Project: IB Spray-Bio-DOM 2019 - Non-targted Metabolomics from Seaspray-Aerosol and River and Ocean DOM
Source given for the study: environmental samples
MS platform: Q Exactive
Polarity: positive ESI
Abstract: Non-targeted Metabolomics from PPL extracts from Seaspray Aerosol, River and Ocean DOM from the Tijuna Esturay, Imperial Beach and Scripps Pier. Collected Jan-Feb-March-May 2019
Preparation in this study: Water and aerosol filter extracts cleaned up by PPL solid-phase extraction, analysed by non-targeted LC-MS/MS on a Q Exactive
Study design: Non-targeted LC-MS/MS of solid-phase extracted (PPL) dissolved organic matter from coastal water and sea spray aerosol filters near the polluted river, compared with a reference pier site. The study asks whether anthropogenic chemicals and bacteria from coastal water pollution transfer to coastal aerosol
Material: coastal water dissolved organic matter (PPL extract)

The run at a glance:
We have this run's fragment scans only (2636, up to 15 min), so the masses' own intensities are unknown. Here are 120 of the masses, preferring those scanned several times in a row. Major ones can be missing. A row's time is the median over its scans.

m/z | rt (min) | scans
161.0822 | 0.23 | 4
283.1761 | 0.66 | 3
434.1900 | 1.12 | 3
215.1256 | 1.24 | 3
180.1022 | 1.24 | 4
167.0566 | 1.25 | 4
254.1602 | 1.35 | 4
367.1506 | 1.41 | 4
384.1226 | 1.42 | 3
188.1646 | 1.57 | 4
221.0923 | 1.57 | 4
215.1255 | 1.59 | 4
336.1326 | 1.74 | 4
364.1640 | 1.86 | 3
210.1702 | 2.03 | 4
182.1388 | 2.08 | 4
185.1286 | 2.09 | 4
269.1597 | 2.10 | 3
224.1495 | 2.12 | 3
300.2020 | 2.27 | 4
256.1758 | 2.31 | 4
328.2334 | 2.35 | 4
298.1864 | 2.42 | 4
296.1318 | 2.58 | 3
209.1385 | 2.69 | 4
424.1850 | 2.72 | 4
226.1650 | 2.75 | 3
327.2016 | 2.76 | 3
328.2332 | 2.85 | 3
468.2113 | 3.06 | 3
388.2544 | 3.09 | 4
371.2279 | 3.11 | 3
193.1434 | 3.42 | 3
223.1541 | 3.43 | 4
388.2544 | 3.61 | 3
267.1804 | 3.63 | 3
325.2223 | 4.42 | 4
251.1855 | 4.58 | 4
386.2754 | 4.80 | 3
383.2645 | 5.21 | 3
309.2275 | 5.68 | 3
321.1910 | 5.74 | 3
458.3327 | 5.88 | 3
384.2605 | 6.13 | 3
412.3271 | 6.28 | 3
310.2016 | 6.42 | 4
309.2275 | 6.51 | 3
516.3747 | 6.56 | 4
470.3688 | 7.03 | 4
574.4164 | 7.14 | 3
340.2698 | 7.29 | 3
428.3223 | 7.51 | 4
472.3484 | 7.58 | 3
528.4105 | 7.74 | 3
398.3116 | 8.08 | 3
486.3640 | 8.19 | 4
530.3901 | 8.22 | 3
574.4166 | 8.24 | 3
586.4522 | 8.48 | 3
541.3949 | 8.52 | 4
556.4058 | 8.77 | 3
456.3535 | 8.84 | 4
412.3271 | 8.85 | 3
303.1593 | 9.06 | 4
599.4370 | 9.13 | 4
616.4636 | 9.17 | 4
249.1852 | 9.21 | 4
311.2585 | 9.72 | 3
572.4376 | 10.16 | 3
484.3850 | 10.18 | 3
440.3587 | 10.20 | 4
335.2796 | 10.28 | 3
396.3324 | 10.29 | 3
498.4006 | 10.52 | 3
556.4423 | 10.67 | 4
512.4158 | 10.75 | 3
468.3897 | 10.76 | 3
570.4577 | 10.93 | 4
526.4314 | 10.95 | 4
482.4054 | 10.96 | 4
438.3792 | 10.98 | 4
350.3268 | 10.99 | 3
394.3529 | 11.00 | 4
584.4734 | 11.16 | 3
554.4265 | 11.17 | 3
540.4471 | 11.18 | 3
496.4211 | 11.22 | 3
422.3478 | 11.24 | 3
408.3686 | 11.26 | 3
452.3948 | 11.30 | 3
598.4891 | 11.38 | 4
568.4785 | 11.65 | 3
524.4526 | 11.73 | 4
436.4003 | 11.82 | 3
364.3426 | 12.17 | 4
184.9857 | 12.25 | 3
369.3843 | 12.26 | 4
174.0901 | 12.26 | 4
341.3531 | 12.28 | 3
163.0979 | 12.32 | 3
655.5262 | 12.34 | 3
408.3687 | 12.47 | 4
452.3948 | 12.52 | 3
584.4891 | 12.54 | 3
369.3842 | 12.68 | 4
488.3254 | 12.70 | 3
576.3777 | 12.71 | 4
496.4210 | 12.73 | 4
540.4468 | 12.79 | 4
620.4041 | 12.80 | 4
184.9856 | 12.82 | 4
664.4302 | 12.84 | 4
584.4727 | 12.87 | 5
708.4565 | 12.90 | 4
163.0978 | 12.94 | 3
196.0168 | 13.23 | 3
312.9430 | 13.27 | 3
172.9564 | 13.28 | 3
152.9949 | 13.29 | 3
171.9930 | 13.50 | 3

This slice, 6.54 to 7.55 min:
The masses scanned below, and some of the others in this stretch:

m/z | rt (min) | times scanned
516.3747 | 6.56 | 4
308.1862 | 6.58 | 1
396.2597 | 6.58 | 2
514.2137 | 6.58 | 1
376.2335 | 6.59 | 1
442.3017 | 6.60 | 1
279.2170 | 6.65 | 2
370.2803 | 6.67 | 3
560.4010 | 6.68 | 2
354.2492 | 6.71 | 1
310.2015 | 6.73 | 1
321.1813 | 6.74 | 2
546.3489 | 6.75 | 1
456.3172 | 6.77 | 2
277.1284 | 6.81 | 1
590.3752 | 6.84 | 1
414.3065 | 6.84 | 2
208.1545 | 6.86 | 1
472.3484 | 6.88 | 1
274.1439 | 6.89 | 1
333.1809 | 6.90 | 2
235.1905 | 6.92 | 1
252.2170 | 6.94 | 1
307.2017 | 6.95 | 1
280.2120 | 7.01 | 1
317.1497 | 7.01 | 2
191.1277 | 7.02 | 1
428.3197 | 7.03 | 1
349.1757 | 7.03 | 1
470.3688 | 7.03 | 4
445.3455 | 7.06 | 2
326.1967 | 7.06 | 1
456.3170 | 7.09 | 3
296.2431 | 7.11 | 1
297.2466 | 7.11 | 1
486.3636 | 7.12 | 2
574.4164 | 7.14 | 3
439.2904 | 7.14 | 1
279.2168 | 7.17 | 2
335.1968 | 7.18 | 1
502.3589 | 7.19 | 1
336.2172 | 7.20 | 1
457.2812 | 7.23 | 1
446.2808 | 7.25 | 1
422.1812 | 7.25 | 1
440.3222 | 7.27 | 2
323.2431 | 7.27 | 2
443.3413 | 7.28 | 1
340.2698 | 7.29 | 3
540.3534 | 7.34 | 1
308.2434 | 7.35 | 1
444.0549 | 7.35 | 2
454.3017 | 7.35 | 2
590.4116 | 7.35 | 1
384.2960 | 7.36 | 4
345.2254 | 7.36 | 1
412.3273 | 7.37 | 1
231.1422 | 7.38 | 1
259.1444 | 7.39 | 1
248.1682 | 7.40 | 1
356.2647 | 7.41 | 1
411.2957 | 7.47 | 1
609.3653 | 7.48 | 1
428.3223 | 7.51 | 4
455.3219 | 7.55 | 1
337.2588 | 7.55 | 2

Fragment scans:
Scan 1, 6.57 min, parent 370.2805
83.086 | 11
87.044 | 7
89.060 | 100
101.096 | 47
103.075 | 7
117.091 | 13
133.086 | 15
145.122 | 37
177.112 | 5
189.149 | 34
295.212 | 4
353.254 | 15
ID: C17H40NO7+; most likely C17H36O7 as [M+NH4]+. No structure assigned. Confidence 0.99. Likely class: Organooxygen compounds.
Annotated peaks:
83.086 C6H11+
87.044 C4H7O2+
89.060 C4H9O2+
101.096 C6H13O+
103.075 C5H11O2+
117.091 C6H13O2+
145.122 C8H17O2+
177.112 C8H17O4+
189.149 C10H21O3+
295.212 C14H31O6+
353.254 C17H37O7+

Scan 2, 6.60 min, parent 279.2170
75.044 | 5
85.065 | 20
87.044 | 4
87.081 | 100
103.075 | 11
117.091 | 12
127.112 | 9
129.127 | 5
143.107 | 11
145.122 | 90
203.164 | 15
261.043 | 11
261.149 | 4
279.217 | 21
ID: C14H31O5+; most likely C14H30O5 as [M+H]+. No structure assigned. Confidence 0.93. Likely class: Organooxygen compounds.
Structure candidates for C14H30O5 [M+H]+, most likely first:
0.37 CCOCC(C)OCC(C)OCC(C)OCC(C)O
0.11 2-[2-[2-(2-ethoxypropoxy)propoxy]propoxy]propan-1-ol, CCOC(C)COC(C)COC(C)COC(C)CO
0.52 none of these
Annotated peaks:
75.044 C3H7O2+
85.065 C5H9O+
87.044 C4H7O2+
87.081 C5H11O+
103.075 C5H11O2+
117.091 C6H13O2+
127.112 C8H15O+
129.127 C8H17O+
143.107 C8H15O2+
145.122 C8H17O2+
203.164 C11H23O3+
279.217 C14H31O5+ (precursor)

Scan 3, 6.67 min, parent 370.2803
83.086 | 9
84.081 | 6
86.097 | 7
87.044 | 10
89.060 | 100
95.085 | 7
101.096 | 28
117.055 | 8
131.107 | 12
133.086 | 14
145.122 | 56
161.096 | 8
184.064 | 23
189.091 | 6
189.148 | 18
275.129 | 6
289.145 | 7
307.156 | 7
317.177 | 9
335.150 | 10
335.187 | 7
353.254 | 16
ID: C17H40NO7+; most likely C17H36O7 as [M+NH4]+. No structure assigned. Confidence 0.95. Likely class: Organooxygen compounds.
Annotated peaks:
83.086 C6H11+
87.044 C4H7O2+
89.060 C4H9O2+
95.085 C7H11+
101.096 C6H13O+
117.055 C5H9O3+
131.107 C7H15O2+
145.122 C8H17O2+
161.096 C11H13O+
189.148 C10H21O3+
353.254 C17H37O7+

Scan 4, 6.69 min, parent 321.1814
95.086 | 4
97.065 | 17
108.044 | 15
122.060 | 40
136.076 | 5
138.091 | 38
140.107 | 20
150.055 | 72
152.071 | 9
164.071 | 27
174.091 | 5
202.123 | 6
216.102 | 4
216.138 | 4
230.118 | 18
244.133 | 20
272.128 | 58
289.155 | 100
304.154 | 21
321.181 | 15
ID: C17H25N2O4+; most likely C17H24N2O4 as [M+H]+. No structure assigned. Confidence 0.85.
Annotated peaks:
95.086 C7H11+
97.065 C6H9O+
108.044 C6H6NO+
122.060 C7H8NO+
136.076 C8H10NO+
138.091 C8H12NO+
140.107 C8H14NO+
150.055 C8H8NO2+
152.071 C8H10NO2+
164.071 C9H10NO2+
174.091 C11H12NO+
202.123 C13H16NO+
216.102 C13H14NO2+
216.138 C14H18NO+
230.118 C14H16NO2+
244.133 C15H18NO2+
272.128 C16H18NO3+
289.155 C16H21N2O3+
304.154 C17H22NO4+
321.181 C17H25N2O4+ (precursor)

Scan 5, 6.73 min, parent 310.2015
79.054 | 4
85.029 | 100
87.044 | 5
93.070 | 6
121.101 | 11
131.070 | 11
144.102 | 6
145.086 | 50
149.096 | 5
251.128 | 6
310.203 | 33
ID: Lipid: CAR 10:3 (C17H27NO4, [M+H]+).
Annotated peaks:
79.054 C6H7+
85.029 C4H5O2+
87.044 C4H7O2+
93.070 C7H9+
121.101 C9H13+
131.070 C6H11O3+
144.102 C7H14NO2+
145.086 C7H13O3+
149.096 C10H13O+
251.128 C14H19O4+
310.203 C17H28NO4+ (precursor)

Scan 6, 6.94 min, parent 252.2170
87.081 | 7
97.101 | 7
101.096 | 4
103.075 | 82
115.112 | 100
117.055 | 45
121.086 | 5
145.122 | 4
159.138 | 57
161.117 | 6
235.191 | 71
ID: C12H30NO4+; most likely C12H26O4 as [M+NH4]+. No structure assigned. Confidence 0.98. Likely class: Organooxygen compounds.
Annotated peaks:
87.081 C5H11O+
97.101 C7H13+
101.096 C6H13O+
103.075 C5H11O2+
115.112 C7H15O+
117.055 C5H9O3+
121.086 C5H13O3+
159.138 C9H19O2+
235.191 C12H27O4+

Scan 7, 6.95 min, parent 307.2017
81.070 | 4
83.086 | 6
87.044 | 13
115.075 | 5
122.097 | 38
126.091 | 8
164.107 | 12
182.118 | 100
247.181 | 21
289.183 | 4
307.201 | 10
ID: The ion is C17H27N2O3+. Another ion of the same compound would help confirm this. Confidence 0.92.
Annotated peaks:
81.070 C6H9+
83.086 C6H11+
87.044 C4H7O2+
115.075 C6H11O2+
122.097 C8H12N+
126.091 C7H12NO+
164.107 C10H14NO+
182.118 C10H16NO2+
247.181 C15H23N2O+
307.201 C17H27N2O3+ (precursor)

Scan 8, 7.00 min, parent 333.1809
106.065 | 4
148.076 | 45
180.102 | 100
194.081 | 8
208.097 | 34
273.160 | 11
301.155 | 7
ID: C18H25N2O4+; most likely C18H24N2O4 as [M+H]+. No structure assigned. Confidence 0.96.
Annotated peaks:
106.065 C7H8N+
148.076 C9H10NO+
180.102 C10H14NO2+
194.081 C10H12NO3+
208.097 C11H14NO3+
273.160 C16H21N2O2+
301.155 C17H21N2O3+

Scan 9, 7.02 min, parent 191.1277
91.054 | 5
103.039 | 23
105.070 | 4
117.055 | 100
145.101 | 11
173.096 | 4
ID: C9H19O4+; most likely C9H18O4 as [M+H]+. No structure assigned. Confidence 0.93.
Annotated peaks:
91.054 C7H7+
103.039 C4H7O3+
105.070 C8H9+
117.055 C5H9O3+

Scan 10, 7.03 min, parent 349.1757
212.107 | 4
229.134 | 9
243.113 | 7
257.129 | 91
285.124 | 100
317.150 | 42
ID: C18H25N2O5+; most likely C18H24N2O5 as [M+H]+. No structure assigned. Confidence 0.92.
Annotated peaks:
212.107 C14H14NO+
229.134 C14H17N2O+
243.113 C14H15N2O2+
257.129 C15H17N2O2+
285.124 C16H17N2O3+
317.150 C17H21N2O4+

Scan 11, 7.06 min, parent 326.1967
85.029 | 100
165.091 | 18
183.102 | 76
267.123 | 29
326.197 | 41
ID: Lipid: CAR 10:3;O (C17H27NO5, [M+H]+). The places of the oxygens and of any double bond are not determined.
Annotated peaks:
85.029 C4H5O2+
165.091 C10H13O2+
183.102 C10H15O3+
267.123 C14H19O5+
326.197 C17H28NO5+ (precursor)

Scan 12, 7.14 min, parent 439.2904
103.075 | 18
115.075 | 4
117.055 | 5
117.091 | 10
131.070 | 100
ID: C21H43O9+; most likely C21H42O9 as [M+H]+. No structure assigned. Confidence 0.85. Likely class: Organooxygen compounds.
Structure candidates for C21H42O9 [M+H]+, most likely first:
0.15 CC(O)COC(C)COC(C)COC(C)COC(C)COC(C)COC(C)C(=O)O (in silico)
0.09 CC(O)COC(C)COC(C)COC(C)COC(C)COC(C)COCCC(=O)O
0.76 none of these
Annotated peaks:
103.075 C5H11O2+
115.075 C6H11O2+
117.055 C5H9O3+
117.091 C6H13O2+
131.070 C6H11O3+

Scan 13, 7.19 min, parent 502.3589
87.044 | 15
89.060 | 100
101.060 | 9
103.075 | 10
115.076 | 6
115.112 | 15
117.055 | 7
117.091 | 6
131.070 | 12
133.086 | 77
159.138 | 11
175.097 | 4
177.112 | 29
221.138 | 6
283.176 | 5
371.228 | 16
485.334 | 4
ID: C23H52NO10+; most likely C23H48O10 as [M+NH4]+. No structure assigned. Confidence 0.96. Likely class: Organooxygen compounds.
Structure candidates for C23H48O10 [M+NH4]+, most likely first:
0.34 CCCCCOCCOCCOCCOCCOCCOCCOCCOCCOCCO
0.15 CC(C)CCOCCOCCOCCOCCOCCOCCOCCOCCOCCO
0.11 CCC(C)COCCOCCOCCOCCOCCOCCOCCOCCOCCO
0.40 none of these
Annotated peaks:
87.044 C4H7O2+
89.060 C4H9O2+
101.060 C5H9O2+
103.075 C5H11O2+
115.076 C6H11O2+
115.112 C7H15O+
117.055 C5H9O3+
117.091 C6H13O2+
131.070 C6H11O3+
159.138 C9H19O2+
175.097 C8H15O4+
177.112 C8H17O4+
221.138 C10H21O5+
283.176 C12H27O7+
371.228 C16H35O9+
485.334 C23H49O10+

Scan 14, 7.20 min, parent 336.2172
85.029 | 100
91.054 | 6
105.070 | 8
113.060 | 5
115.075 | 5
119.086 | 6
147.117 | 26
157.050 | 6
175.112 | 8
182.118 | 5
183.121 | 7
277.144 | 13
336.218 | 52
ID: The ion is C19H30NO4+. Confidence 1.00. Likely class: Fatty Acyls.
Annotated peaks:
85.029 C4H5O2+
91.054 C7H7+
105.070 C8H9+
113.060 C6H9O2+
115.075 C6H11O2+
119.086 C9H11+
147.117 C11H15+
157.050 C7H9O4+
175.112 C12H15O+
182.118 C10H16NO2+
277.144 C16H21O4+
336.218 C19H30NO4+ (precursor)

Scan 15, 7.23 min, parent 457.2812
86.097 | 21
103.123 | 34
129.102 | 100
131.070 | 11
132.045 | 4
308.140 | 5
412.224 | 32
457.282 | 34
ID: Precursor loses C2H7N to 412.224. Tentative formulas, best first: C25H37N4O4+ 0.54. If right, neutral C25H36N4O4, [M+H]+. Under C25H37N4O4+: assigned ions: 412.224 C23H30N3O4+, 132.045 C8H6NO+, 131.070 C6H11O3+, 129.102 C6H13N2O+, 103.123 C5H15N2+, 86.097 C5H12N+.

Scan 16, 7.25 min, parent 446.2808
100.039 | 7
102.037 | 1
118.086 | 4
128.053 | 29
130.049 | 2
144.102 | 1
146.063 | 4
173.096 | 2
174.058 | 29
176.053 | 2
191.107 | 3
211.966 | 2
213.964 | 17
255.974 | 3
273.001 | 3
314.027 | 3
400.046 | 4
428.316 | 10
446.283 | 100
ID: Low-mass fragments fit 118.086 C5H12NO2+, 100.039 C4H6NO2+.

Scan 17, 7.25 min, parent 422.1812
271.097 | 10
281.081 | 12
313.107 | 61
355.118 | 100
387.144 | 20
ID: C21H28NO8+; most likely C21H24O8 as [M+NH4]+. No structure assigned. Confidence 0.98.
Annotated peaks:
271.097 C16H15O4+
313.107 C18H17O5+
355.118 C20H19O6+
387.144 C21H23O7+

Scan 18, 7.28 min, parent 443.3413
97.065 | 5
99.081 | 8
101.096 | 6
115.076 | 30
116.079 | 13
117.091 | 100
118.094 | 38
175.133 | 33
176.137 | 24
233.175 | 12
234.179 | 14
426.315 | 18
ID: Precursor loses NH3 to 426.315. Low-mass fragments fit 117.091 C6H13O2+, 115.076 C6H11O2+, 101.096 C6H13O+, 99.081 C6H11O+, 97.065 C6H9O+.

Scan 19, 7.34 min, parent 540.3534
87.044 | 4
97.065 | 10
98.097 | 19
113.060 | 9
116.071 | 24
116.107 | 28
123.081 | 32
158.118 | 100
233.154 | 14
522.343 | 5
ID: C29H50NO8+; most likely C29H49NO8 as [M+H]+. No structure assigned. Confidence 0.87. Likely class: Organooxygen compounds.
Structure candidates, most likely first:
0.23 Erythralosamine, CCC1OC(=O)C(C)C(O)C(C)C(OC2OC(C)CC(N(C)C)C2O)C2(C)CC(C)C3(OC1(C)C=C3C)O2 as [M+H]+
0.12 CCC1OC(=O)C(C)C(=O)C(C)C(OC2OC(C)CC(N(C)C)C2O)C(C)CC(C)C(=O)C(C)=CC1(C)O as [M+H]+
0.07 CCC(O)C(C)(O)C1OC(=O)C(C)C(O)C(C)C(OC2OC(C)CC(N(C)C)C2O)C2(C)CC(C)=C(O2)C1C as [M+H-H2O]+
0.58 none of these
Annotated peaks:
87.044 C4H7O2+
97.065 C6H9O+
98.097 C6H12N+
113.060 C6H9O2+
116.071 C5H10NO2+
116.107 C6H14NO+
123.081 C8H11O+
158.118 C8H16NO2+
233.154 C15H21O2+
522.343 C29H48NO7+

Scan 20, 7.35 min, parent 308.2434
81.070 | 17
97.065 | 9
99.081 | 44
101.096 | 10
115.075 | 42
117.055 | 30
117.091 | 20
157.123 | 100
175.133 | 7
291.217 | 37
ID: C15H34NO5+; most likely C15H30O5 as [M+NH4]+. No structure assigned. Confidence 0.90.
Annotated peaks:
81.070 C6H9+
97.065 C6H9O+
99.081 C6H11O+
101.096 C6H13O+
115.075 C6H11O2+
117.055 C5H9O3+
117.091 C6H13O2+
157.123 C9H17O2+
175.133 C9H19O3+
291.217 C15H31O5+

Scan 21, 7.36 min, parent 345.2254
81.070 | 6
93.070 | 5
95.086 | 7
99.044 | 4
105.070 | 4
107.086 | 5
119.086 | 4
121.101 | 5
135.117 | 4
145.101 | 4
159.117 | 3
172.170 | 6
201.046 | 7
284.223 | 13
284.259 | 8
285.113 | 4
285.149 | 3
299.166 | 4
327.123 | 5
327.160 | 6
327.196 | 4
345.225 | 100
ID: C16H34NaO6+; most likely C16H34O6 as [M+Na]+. No structure assigned. Confidence 0.90. Likely class: Organooxygen compounds. Another ion of the same compound would help confirm this.
Annotated peaks:
81.070 C6H9+
93.070 C7H9+
95.086 C7H11+
99.044 C5H7O2+
105.070 C8H9+
107.086 C8H11+
119.086 C9H11+
121.101 C9H13+
135.117 C10H15+
145.101 C11H13+
159.117 C12H15+
345.225 C16H34NaO6+ (precursor)

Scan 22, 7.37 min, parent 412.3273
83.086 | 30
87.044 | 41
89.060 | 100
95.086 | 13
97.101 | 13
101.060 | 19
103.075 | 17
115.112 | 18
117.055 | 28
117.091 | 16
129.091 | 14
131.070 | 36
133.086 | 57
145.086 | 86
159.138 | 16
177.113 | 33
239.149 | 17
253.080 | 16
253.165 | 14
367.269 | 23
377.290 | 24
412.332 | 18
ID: C20H46NO7+; most likely C20H42O7 as [M+NH4]+. No structure assigned. Confidence 0.91.
Annotated peaks:
83.086 C6H11+
87.044 C4H7O2+
89.060 C4H9O2+
95.086 C7H11+
97.101 C7H13+
101.060 C5H9O2+
103.075 C5H11O2+
115.112 C7H15O+
117.055 C5H9O3+
117.091 C6H13O2+
129.091 C7H13O2+
131.070 C6H11O3+
145.086 C7H13O3+
159.138 C9H19O2+
177.113 C8H17O4+
239.149 C10H23O6+
253.165 C11H25O6+
367.269 C18H39O7+
377.290 C20H41O6+
412.332 C20H46NO7+ (precursor)

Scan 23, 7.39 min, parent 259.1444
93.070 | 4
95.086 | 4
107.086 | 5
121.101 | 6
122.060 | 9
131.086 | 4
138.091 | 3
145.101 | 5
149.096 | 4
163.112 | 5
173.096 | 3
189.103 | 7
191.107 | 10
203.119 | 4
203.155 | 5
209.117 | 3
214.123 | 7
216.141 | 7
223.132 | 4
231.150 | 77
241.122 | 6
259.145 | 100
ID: C15H19N2O2+; most likely C15H18N2O2 as [M+H]+. No structure assigned. Confidence 0.83.
Annotated peaks:
93.070 C7H9+
95.086 C7H11+
107.086 C8H11+
121.101 C9H13+
122.060 C7H8NO+
131.086 C10H11+
138.091 C8H12NO+
145.101 C11H13+
149.096 C10H13O+
163.112 C11H15O+
173.096 C12H13O+
189.103 C11H13N2O+
191.107 C12H15O2+
203.119 C12H15N2O+
203.155 C13H19N2+
214.123 C14H16NO+
231.150 C14H19N2O+
259.145 C15H19N2O2+ (precursor)

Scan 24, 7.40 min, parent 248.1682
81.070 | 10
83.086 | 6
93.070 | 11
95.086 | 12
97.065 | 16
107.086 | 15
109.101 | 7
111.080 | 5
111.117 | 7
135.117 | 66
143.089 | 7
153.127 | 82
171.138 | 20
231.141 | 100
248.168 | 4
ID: The ion is C12H26NO2S+. Confidence 0.98.
Annotated peaks:
81.070 C6H9+
83.086 C6H11+
93.070 C7H9+
95.086 C7H11+
97.065 C6H9O+
107.086 C8H11+
109.101 C8H13+
111.080 C7H11O+
111.117 C8H15+
135.117 C10H15+
143.089 C8H15S+
153.127 C10H17O+
171.138 C10H19O2+
231.141 C12H23O2S+
248.168 C12H26NO2S+ (precursor)

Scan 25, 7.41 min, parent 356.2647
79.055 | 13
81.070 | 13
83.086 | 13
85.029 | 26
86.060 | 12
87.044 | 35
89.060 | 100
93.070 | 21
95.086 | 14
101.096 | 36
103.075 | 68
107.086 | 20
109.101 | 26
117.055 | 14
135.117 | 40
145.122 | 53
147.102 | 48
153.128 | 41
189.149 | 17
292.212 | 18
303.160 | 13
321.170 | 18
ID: Low-mass fragments fit 153.128 C10H17O+, 147.102 C7H15O3+, 145.122 C8H17O2+, 135.117 C10H15+, 117.055 C5H9O3+, 109.101 C8H13+, 107.086 C8H11+, 103.075 C5H11O2+, 101.096 C6H13O+, 95.086 C7H11+, 93.070 C7H9+, 89.060 C4H9O2+, 87.044 C4H7O2+, 86.060 C4H8NO+, 85.029 C4H5O2+, 83.086 C6H11+, 81.070 C6H9+, 79.055 C6H7+. Commonly read as 89.060 (polyethylene glycol unit), though other structures fit.

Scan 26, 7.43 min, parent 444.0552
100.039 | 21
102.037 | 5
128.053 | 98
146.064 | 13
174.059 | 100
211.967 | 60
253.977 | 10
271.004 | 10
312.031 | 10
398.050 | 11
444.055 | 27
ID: Likely Cc1onc(-c2c(Cl)cccc2Cl)c1C(=O)NCC1NC(C(=O)O)C(C)(C)S1 (C18H19Cl2N3O4S, [M+H]+). Confidence 0.74. Likely class: Carboxylic acids and derivatives.
Structure candidates for C18H19Cl2N3O4S [M+H]+, most likely first:
0.74 Cc1onc(-c2c(Cl)cccc2Cl)c1C(=O)NCC1NC(C(=O)O)C(C)(C)S1
0.26 none of these
Annotated peaks:
100.039 C4H6NO2+
102.037 C4H8NS+
128.053 C6H10NS+
146.064 C6H12NOS+
174.059 C7H12NO2S+ (piece *CC1NC(C(=O)O)C(C)(C)S1)
211.967 C9H4Cl2NO+
271.004 C11H9Cl2N2O2+ (piece *NC(=O)c1c(-c2c(Cl)cccc2Cl)noc1C)
312.031 C13H12Cl2N3O2+
398.050 C17H18Cl2N3O2S+
444.055 C18H20Cl2N3O4S+ (precursor)

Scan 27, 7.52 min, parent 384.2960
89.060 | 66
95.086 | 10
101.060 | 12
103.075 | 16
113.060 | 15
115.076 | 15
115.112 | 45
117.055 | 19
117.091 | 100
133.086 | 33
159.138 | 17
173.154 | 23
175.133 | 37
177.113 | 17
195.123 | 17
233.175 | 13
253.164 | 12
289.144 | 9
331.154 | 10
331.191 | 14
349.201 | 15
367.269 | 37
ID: Tentative composition C18H42NO7+. Confidence 0.57. Likely class: Organooxygen compounds.
Structure candidates for C18H38O7 [M+NH4]+, most likely first:
0.37 OCCCOCCCOCCCOCCCOCCCOCCCO
0.63 none of these
Annotated peaks:
89.060 C4H9O2+
95.086 C7H11+
101.060 C5H9O2+
103.075 C5H11O2+
113.060 C6H9O2+
115.076 C6H11O2+
115.112 C7H15O+
117.055 C5H9O3+
117.091 C6H13O2+
159.138 C9H19O2+
173.154 C10H21O2+
175.133 C9H19O3+
177.113 C8H17O4+
195.123 C8H19O5+
253.164 C11H25O6+
367.269 C18H39O7+

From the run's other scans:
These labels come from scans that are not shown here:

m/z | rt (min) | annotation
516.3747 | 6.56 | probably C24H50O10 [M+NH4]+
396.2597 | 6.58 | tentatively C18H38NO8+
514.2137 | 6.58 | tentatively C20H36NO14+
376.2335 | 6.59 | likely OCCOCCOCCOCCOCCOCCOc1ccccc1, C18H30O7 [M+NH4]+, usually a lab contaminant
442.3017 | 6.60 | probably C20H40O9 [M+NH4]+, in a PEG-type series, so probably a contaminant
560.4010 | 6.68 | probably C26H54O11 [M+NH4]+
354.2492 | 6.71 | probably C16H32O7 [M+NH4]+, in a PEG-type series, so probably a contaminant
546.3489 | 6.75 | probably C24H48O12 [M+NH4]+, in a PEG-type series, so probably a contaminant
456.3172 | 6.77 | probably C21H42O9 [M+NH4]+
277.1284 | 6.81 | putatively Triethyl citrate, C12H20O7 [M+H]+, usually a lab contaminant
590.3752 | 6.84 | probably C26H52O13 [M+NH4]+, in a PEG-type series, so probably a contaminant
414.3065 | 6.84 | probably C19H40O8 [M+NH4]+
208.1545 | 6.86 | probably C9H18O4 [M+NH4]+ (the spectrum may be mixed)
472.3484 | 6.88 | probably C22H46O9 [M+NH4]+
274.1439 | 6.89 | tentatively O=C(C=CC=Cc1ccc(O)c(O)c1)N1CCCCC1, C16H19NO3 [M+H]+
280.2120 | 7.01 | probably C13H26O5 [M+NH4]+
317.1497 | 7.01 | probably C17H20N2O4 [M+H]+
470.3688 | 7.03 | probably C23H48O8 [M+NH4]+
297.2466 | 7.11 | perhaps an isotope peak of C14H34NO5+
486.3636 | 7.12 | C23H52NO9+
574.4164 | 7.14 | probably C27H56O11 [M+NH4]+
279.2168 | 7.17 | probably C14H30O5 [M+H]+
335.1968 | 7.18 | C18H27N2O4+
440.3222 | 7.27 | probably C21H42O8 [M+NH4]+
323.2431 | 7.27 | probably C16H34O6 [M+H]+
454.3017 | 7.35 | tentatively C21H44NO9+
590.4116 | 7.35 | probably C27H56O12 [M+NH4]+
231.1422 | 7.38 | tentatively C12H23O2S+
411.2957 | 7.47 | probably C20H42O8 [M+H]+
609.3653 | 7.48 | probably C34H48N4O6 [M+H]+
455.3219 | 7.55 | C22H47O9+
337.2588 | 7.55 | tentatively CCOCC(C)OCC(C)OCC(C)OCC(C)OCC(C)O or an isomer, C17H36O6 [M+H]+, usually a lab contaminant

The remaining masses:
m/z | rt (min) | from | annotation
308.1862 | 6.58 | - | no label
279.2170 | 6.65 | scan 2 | probably C14H30O5 [M+H]+
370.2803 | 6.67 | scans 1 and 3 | probably C17H36O7 [M+NH4]+
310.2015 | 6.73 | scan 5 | CAR 10:3, C17H27NO4 [M+H]+
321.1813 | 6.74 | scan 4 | probably C17H24N2O4 [M+H]+
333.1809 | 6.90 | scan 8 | probably C18H24N2O4 [M+H]+
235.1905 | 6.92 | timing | probably [M+H]+ of the molecule that gives 252.2170 (C12H26O4)
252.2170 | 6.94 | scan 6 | probably C12H26O4 [M+NH4]+
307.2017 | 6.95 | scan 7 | probably C17H27N2O3+
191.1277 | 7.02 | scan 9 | probably C9H18O4 [M+H]+
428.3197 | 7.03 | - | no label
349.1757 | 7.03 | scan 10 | probably C18H24N2O5 [M+H]+
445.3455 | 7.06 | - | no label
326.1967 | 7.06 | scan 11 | CAR 10:3;O, C17H27NO5 [M+H]+
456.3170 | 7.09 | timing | probably [M+NH4]+ of the molecule that gives 439.2904 (C21H42O9)
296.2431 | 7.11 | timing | probably [M+NH4]+ of the molecule that gives 279.2168 (C14H30O5)
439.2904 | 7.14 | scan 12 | probably C21H42O9 [M+H]+
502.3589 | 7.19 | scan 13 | probably C23H48O10 [M+NH4]+
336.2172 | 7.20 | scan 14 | C19H30NO4+
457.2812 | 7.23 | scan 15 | no label
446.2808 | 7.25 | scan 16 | no label
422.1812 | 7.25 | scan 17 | probably C21H24O8 [M+NH4]+
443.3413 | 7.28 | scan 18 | no label
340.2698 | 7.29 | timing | probably [M+NH4]+ of the molecule that gives 345.2254 (C16H34O6)
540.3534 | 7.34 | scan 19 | probably C29H49NO8 [M+H]+
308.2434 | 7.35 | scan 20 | probably C15H30O5 [M+NH4]+
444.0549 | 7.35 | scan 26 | likely Cc1onc(-c2c(Cl)cccc2Cl)c1C(=O)NCC1NC(C(=O)O)C(C)(C)S1, C18H19Cl2N3O4S [M+H]+
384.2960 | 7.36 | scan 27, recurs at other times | tentatively C18H42NO7+ (perhaps background, or a peak's tail)
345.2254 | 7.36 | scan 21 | probably C16H34O6 [M+Na]+
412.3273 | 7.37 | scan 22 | probably C20H42O7 [M+NH4]+
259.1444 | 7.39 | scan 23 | probably C15H18N2O2 [M+H]+
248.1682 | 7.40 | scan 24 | C12H26NO2S+
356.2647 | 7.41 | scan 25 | no label
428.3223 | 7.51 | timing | probably [M+NH4]+ of the molecule that gives 411.2957 (C20H42O8)

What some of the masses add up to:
- At 6.94 min, 2 masses probably come from one molecule, C12H26O4: 252.2170 [M+NH4]+ and 235.1905 [M+H]+.
- At 7.14 min, 2 masses probably come from one molecule, C21H42O9: 439.2904 [M+H]+ and 456.3170 [M+NH4]+.
- At 7.17 min, 2 masses probably come from one molecule, C14H30O5: 279.2168 [M+H]+ and 296.2431 [M+NH4]+.
- At 7.36 min, 2 masses probably come from one molecule, C16H34O6: 345.2254 [M+Na]+ and 340.2698 [M+NH4]+.
- At 7.47 min, 2 masses probably come from one molecule, C20H42O8: 411.2957 [M+H]+ and 428.3223 [M+NH4]+.